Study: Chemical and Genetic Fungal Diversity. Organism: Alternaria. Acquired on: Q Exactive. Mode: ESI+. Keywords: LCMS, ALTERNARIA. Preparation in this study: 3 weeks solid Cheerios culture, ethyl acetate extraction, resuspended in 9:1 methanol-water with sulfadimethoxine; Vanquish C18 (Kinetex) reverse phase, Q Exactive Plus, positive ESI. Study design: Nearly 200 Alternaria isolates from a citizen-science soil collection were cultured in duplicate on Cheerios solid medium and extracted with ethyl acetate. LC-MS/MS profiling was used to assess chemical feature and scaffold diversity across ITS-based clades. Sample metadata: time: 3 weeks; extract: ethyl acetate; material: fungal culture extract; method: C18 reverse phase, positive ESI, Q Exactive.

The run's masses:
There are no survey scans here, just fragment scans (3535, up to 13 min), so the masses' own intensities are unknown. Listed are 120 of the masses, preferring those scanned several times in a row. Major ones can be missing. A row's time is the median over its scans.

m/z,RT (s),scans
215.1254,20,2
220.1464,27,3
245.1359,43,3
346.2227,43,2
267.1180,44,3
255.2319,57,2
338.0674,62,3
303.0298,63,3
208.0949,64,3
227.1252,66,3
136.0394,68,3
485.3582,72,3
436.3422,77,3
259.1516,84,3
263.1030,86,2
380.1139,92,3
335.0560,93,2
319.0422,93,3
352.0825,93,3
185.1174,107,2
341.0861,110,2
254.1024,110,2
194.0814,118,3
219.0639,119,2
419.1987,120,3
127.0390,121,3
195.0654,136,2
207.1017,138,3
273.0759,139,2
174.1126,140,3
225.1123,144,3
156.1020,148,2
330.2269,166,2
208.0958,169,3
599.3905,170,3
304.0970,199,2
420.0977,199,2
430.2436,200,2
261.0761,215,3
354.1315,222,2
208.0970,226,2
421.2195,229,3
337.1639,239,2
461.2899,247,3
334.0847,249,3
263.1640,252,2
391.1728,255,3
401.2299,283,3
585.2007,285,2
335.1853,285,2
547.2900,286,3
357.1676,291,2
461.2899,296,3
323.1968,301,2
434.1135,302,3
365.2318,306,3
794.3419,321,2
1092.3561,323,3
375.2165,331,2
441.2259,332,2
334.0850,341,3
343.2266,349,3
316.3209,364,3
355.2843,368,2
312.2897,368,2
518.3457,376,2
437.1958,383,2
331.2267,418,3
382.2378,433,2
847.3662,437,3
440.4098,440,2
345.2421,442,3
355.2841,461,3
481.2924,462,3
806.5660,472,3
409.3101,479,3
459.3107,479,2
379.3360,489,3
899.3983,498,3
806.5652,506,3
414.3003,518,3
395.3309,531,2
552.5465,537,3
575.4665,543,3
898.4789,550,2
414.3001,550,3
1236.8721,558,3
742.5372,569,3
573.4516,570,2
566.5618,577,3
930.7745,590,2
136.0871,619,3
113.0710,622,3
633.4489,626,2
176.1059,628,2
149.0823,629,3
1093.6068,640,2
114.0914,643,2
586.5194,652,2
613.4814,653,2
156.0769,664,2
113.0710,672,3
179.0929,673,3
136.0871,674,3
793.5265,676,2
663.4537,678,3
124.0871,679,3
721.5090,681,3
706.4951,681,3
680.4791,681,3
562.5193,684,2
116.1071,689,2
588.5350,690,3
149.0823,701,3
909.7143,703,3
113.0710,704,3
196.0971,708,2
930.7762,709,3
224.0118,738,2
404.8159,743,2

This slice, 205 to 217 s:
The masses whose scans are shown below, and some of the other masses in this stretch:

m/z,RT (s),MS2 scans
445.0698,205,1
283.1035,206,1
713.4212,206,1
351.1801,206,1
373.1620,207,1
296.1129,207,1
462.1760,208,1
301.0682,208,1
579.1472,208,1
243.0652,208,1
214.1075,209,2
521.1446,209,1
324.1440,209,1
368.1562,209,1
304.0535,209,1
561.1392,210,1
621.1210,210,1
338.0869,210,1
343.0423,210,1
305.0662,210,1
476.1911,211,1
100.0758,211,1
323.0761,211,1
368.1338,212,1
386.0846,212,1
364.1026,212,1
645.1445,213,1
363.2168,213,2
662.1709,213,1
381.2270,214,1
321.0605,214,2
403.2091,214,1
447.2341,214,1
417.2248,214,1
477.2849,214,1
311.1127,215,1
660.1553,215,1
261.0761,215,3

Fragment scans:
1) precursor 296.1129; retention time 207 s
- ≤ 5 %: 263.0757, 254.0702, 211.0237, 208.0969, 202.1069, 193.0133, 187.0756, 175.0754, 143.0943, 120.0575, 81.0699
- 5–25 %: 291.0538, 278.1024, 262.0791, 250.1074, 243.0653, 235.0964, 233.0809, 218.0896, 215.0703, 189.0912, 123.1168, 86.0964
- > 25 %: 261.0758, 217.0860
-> The ion is C14H18NO6+.
Peak formulas, by exact mass: 123.1168 = C9H15+ (loss of C5H3NO6); 189.0912 = C12H13O2+ (loss of C2H5NO4); 193.0133 = C9H5O5+ (loss of C5H13NO); 215.0703 = C13H11O3+; 217.0860 = C13H13O3+ (loss of CH5NO3); 233.0809 = C13H13O4+ (loss of CH5NO2); 235.0964 = C13H15O4+ (loss of CH3NO2); 243.0653 = C14H11O4+ (loss of 2 H2O + NH3); 250.1074 = C13H16NO4+ (loss of CH2O2); 261.0758 = C14H13O5+ (loss of H2O + NH3); 278.1024 = C14H16NO5+ (loss of H2O)

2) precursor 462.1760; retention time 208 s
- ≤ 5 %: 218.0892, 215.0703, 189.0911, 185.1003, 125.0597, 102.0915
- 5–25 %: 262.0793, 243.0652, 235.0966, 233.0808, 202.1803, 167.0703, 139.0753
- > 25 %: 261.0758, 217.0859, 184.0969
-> C23H28NO9+; most likely C23H27NO9 as [M+H]+. No structure assigned.
Peak formulas, by exact mass: 139.0753 = C8H11O2+; 167.0703 = C9H11O3+; 184.0969 = C9H14NO3+; 217.0859 = C13H13O3+; 233.0808 = C13H13O4+; 235.0966 = C13H15O4+; 243.0652 = C14H11O4+; 261.0758 = C14H13O5+

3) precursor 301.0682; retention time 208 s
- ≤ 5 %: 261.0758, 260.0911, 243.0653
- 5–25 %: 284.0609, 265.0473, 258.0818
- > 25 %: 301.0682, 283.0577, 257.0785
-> C14H14NaO6+; most likely C14H14O6 as [M+Na]+. No structure assigned.
Peak formulas, by exact mass: 243.0653 = C14H11O4+; 257.0785 = C13H14NaO4+ (loss of CO2); 283.0577 = C14H12NaO5+ (loss of H2O); 301.0682 = C14H14NaO6+ (precursor)
Possible structures for C14H14O6 [M+Na]+ (probability): 12% Alternarienonic acid, COc1cc(O)c(C(=O)O)c(C2=C(C)CC(O)C2=O)c1; 3% COc1cc(O)c2c(c1)C(C(=O)O)=C(C)CC(O)C2=O; 85% other

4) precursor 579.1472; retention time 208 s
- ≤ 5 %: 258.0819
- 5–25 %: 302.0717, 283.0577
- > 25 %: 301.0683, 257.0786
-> Comes out with scan 3, and the two masses fit one molecule, C14H14O6, as [M+Na]+ there and [2M+Na]+ here. That would make the ion C28H28NaO12+.
Peak formulas, by exact mass: 257.0786 = C13H14NaO4+; 283.0577 = C14H12NaO5+; 301.0683 = C14H14NaO6+

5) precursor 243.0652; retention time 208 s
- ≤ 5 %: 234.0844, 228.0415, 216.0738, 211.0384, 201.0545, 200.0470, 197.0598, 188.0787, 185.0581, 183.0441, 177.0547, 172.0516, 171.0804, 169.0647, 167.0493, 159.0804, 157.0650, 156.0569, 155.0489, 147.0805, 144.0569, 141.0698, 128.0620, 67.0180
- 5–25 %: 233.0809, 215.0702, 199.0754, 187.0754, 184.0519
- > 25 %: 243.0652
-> The ion is C14H11O4+. May be an in-source fragment.
Peak formulas, by exact mass: 67.0180 = C4H3O+ (loss of C10H8O3); 155.0489 = C11H7O+ (loss of C3H4O3); 159.0804 = C11H11O+ (loss of C3O3); 167.0493 = C12H7O+ (loss of C2H4O3); 169.0647 = C12H9O+ (loss of C2H2O3); 171.0804 = C12H11O+ (loss of C2O3); 177.0547 = C10H9O3+ (loss of C4H2O); 183.0441 = C12H7O2+ (loss of C2H4O2); 184.0519 = C12H8O2+•; 187.0754 = C12H11O2+ (loss of C2O2); 197.0598 = C13H9O2+ (loss of CH2O2); 199.0754 = C13H11O2+ (loss of CO2); 215.0702 = C13H11O3+ (loss of CO); 243.0652 = C14H11O4+ (precursor)

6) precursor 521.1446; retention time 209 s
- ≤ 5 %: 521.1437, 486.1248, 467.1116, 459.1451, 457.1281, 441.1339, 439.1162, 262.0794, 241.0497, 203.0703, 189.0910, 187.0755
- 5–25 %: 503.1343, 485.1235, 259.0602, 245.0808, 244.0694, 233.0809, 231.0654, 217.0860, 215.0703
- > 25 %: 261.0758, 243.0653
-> Tentative composition C28H25O10+.
Peak formulas, by exact mass: 187.0755 = C12H11O2+; 215.0703 = C13H11O3+; 217.0860 = C13H13O3+; 231.0654 = C13H11O4+; 233.0809 = C13H13O4+; 243.0653 = C14H11O4+; 245.0808 = C14H13O4+; 259.0602 = C14H11O5+; 261.0758 = C14H13O5+; 457.1281 = C27H21O7+ (loss of CH2O2 + H2O); 485.1235 = C28H21O8+ (loss of 2 H2O); 503.1343 = C28H23O9+ (loss of H2O); 521.1437 = C28H25O10+ (precursor)

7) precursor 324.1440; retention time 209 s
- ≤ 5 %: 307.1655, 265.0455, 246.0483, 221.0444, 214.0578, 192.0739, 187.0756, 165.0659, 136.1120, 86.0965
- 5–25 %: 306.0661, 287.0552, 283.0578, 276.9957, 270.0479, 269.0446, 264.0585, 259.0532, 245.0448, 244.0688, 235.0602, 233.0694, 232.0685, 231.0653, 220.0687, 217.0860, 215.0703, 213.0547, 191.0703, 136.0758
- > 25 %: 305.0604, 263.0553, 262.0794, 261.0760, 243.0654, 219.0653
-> Tentative composition C16H22NO6+.
Peak formulas, by exact mass: 191.0703 = C11H11O3+ (loss of C5H11NO3); 213.0547 = C13H9O3+; 215.0703 = C13H11O3+; 217.0860 = C13H13O3+ (loss of C3H9NO3); 219.0653 = C12H11O4+ (loss of C4H11NO2); 221.0444 = C11H9O5+ (loss of C5H13NO); 231.0653 = C13H11O4+; 233.0694 = C12H11NO4+•; 235.0602 = C12H11O5+ (loss of C4H11NO); 243.0654 = C14H11O4+; 261.0760 = C14H13O5+

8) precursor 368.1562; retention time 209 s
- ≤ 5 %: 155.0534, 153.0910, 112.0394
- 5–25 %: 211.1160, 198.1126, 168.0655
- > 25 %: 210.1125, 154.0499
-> Fragments with one fitting formula: 168.0655 C8H10NO3+, 154.0499 C7H8NO3+.

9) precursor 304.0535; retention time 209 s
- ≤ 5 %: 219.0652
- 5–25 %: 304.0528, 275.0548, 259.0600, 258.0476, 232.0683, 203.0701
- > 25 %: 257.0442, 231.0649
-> Tentative composition C15H11O7+. The selected precursor is its M+1 isotope peak.

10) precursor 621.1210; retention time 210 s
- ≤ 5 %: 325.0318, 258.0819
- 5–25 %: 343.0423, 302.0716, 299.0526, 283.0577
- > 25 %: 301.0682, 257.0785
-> Tentative composition C29H26NaO14+. Another ion of the same compound would help confirm this.
Peak formulas, by exact mass: 257.0785 = C13H14NaO4+; 283.0577 = C14H12NaO5+; 299.0526 = C14H12NaO6+; 301.0682 = C14H14NaO6+; 343.0423 = C15H12NaO8+

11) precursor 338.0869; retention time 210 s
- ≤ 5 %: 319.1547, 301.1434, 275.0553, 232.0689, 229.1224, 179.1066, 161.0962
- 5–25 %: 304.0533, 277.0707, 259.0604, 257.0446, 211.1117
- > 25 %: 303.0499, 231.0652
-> Tentatively alternarian acid, COc1cc(O)c(C(=O)O)c(-c2c(C)cc(C(=O)O)oc2=O)c1 or a related isomer (C15H12O8, [M+NH4]+).
Peak formulas, by exact mass: 231.0652 = C13H11O4+ (loss of C2H5NO4); 257.0446 = C14H9O5+; 259.0604 = C14H11O5+ (loss of CH5NO3); 277.0707 = C14H13O6+ (loss of CH3NO2); 303.0499 = C15H11O7+ (loss of H2O + NH3)
Possible structures for C15H12O8 [M+NH4]+ (probability): 41% alternarian acid, COc1cc(O)c(C(=O)O)c(-c2c(C)cc(C(=O)O)oc2=O)c1; 6% COc1cc(O)cc(-c2c(C)cc(C(=O)O)oc2=O)c1C(=O)O; 5% COc1cc(O)c2c(=O)oc(C(=O)O)c(C(C)=CC(=O)O)c2c1; 3% COc1cc(O)c(C(=O)O)c(-c2c(C)cc(=O)oc2C(=O)O)c1; 45% other

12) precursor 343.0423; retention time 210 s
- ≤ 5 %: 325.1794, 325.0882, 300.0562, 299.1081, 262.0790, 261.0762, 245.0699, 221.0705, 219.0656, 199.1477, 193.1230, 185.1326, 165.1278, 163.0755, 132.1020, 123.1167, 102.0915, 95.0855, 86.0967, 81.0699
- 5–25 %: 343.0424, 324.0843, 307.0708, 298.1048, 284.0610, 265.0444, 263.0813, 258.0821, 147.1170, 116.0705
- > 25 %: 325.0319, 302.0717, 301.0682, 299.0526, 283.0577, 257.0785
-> Comes out with scan 11, and together they fit one molecule, C15H12O8, as [M+NH4]+ there and [M+Na]+ here. That would make the ion C15H12NaO8+.

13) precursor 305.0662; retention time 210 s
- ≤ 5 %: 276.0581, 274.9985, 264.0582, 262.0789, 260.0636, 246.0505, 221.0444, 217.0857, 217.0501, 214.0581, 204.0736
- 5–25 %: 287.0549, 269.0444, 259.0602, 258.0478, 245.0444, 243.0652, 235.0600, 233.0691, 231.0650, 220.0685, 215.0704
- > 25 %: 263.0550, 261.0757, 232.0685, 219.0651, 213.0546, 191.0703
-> C15H13O7+; most likely C15H12O7 as [M+H]+. No structure assigned.
Peak formulas, by exact mass: 191.0703 = C11H11O3+ (loss of C4H2O4); 213.0546 = C13H9O3+ (loss of C2H4O4); 215.0704 = C13H11O3+ (loss of C2H2O4); 217.0857 = C13H13O3+ (loss of C2O4); 219.0651 = C12H11O4+ (loss of C3H2O3); 221.0444 = C11H9O5+ (loss of C4H4O2); 231.0650 = C13H11O4+ (loss of C2H2O3); 235.0600 = C12H11O5+ (loss of C3H2O2); 243.0652 = C14H11O4+ (loss of CH2O3); 245.0444 = C13H9O5+ (loss of C2H4O2); 259.0602 = C14H11O5+ (loss of CH2O2); 261.0757 = C14H13O5+ (loss of CO2); 263.0550 = C13H11O6+ (loss of C2H2O); 269.0444 = C15H9O5+ (loss of 2 H2O); 287.0549 = C15H11O6+ (loss of H2O)

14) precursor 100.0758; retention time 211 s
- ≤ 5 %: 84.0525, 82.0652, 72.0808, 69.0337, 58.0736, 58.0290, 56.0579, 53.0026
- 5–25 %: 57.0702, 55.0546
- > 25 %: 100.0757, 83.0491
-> The ion is C5H10NO+.
Peak formulas, by exact mass: 55.0546 = C4H7+ (loss of CH3NO); 57.0702 = C4H9+ (loss of HNCO); 58.0290 = C2H4NO+ (loss of C3H6); 69.0337 = C4H5O+ (loss of CH5N); 72.0808 = C4H10N+ (loss of CO); 83.0491 = C5H7O+ (loss of NH3); 100.0757 = C5H10NO+ (precursor)

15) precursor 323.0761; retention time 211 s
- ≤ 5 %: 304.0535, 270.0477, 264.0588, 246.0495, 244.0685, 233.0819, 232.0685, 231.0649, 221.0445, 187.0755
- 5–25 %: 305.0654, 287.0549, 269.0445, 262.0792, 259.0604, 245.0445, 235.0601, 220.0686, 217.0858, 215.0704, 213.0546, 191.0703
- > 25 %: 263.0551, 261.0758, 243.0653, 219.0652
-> The ion is C15H15O8+.
Peak formulas, by exact mass: 191.0703 = C11H11O3+ (loss of C4H4O5); 213.0546 = C13H9O3+ (loss of C2H6O5); 215.0704 = C13H11O3+ (loss of C2H4O5); 217.0858 = C13H13O3+ (loss of C2H2O5); 219.0652 = C12H11O4+ (loss of C3H4O4); 233.0819 = C13H13O4+ (loss of C2H2O4); 235.0601 = C12H11O5+ (loss of C3H4O3); 243.0653 = C14H11O4+ (loss of CH4O4); 245.0445 = C13H9O5+ (loss of C2H6O3); 259.0604 = C14H11O5+ (loss of CH2O2 + H2O); 261.0758 = C14H13O5+ (loss of CH2O3); 263.0551 = C13H11O6+ (loss of C2H4O2); 269.0445 = C15H9O5+ (loss of 3 H2O); 287.0549 = C15H11O6+ (loss of 2 H2O); 305.0654 = C15H13O7+ (loss of H2O)

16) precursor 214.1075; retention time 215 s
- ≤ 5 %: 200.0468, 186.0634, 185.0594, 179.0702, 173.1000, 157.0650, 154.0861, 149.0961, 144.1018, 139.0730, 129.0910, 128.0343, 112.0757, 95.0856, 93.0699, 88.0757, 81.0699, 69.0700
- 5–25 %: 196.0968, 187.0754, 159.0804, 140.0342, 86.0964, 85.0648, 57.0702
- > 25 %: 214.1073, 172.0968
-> C10H16NO4+; most likely C10H15NO4 as [M+H]+. No structure assigned.
Peak formulas, by exact mass: 57.0702 = C4H9+ (loss of C6H7NO4); 85.0648 = C5H9O+ (loss of C5H7NO3); 86.0964 = C5H12N+ (loss of C5H4O4); 112.0757 = C6H10NO+ (loss of C4H6O3); 140.0342 = C6H6NO3+ (loss of C4H10O); 172.0968 = C8H14NO3+ (loss of C2H2O); 179.0702 = C10H11O3+ (loss of H2O + NH3); 196.0968 = C10H14NO3+ (loss of H2O); 214.1073 = C10H16NO4+ (precursor)

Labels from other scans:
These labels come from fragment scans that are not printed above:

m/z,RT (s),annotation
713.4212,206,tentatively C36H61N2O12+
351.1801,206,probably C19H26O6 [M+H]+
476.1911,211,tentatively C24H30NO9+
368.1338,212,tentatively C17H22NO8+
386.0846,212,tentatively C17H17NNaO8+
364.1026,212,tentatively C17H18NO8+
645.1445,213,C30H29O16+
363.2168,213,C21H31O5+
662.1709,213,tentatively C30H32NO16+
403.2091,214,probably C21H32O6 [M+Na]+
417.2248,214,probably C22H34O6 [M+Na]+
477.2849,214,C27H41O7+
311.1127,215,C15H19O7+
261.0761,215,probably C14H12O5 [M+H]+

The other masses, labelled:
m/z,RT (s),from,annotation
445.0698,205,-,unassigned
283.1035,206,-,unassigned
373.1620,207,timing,probably [M+Na]+ of the molecule that gives 351.1801 (C19H26O6)
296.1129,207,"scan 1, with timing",probably [M+NH4]+ of the molecule that gives 301.0682 (C14H14O6)
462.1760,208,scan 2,probably C23H27NO9 [M+H]+
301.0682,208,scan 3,probably C14H14O6 [M+Na]+
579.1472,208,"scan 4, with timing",probably [2M+Na]+ of the molecule that gives 301.0682 (C14H14O6)
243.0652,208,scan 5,C14H11O4+
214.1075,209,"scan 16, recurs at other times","probably C10H15NO4 [M+H]+ (perhaps background, or a peak's tail)"
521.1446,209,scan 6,tentatively C28H25O10+
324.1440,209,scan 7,tentatively C16H22NO6+
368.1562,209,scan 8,unassigned
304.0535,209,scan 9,perhaps an isotope peak of C15H11O7+
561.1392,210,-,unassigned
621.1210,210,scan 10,tentatively C29H26NaO14+
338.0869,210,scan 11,"tentatively alternarian acid or an isomer, C15H12O8 [M+NH4]+"
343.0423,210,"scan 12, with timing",probably [M+Na]+ of the molecule that gives 338.0869 (tentatively alternarian acid or an isomer)
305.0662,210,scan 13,probably C15H12O7 [M+H]+
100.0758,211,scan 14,C5H10NO+
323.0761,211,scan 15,C15H15O8+
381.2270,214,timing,probably [M+H]+ of the molecule that gives 403.2091 (C21H32O6)
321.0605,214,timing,probably [M+H]+ of the molecule that gives 338.0869 (tentatively alternarian acid or an isomer)
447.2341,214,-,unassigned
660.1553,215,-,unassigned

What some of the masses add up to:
- At 206 s, 2 masses probably come from one molecule, C19H26O6: 351.1801 [M+H]+ and 373.1620 [M+Na]+.
- At 208 s, 3 masses probably come from one molecule, C14H14O6: 301.0682 [M+Na]+, 296.1129 [M+NH4]+ and 579.1472 [2M+Na]+.
- At 210 s, 3 masses probably come from one molecule, tentatively alternarian acid or an isomer (C15H12O8): 338.0869 [M+NH4]+, 321.0605 [M+H]+ and 343.0423 [M+Na]+.
- At 214 s, 2 masses probably come from one molecule, C21H32O6: 403.2091 [M+Na]+ and 381.2270 [M+H]+.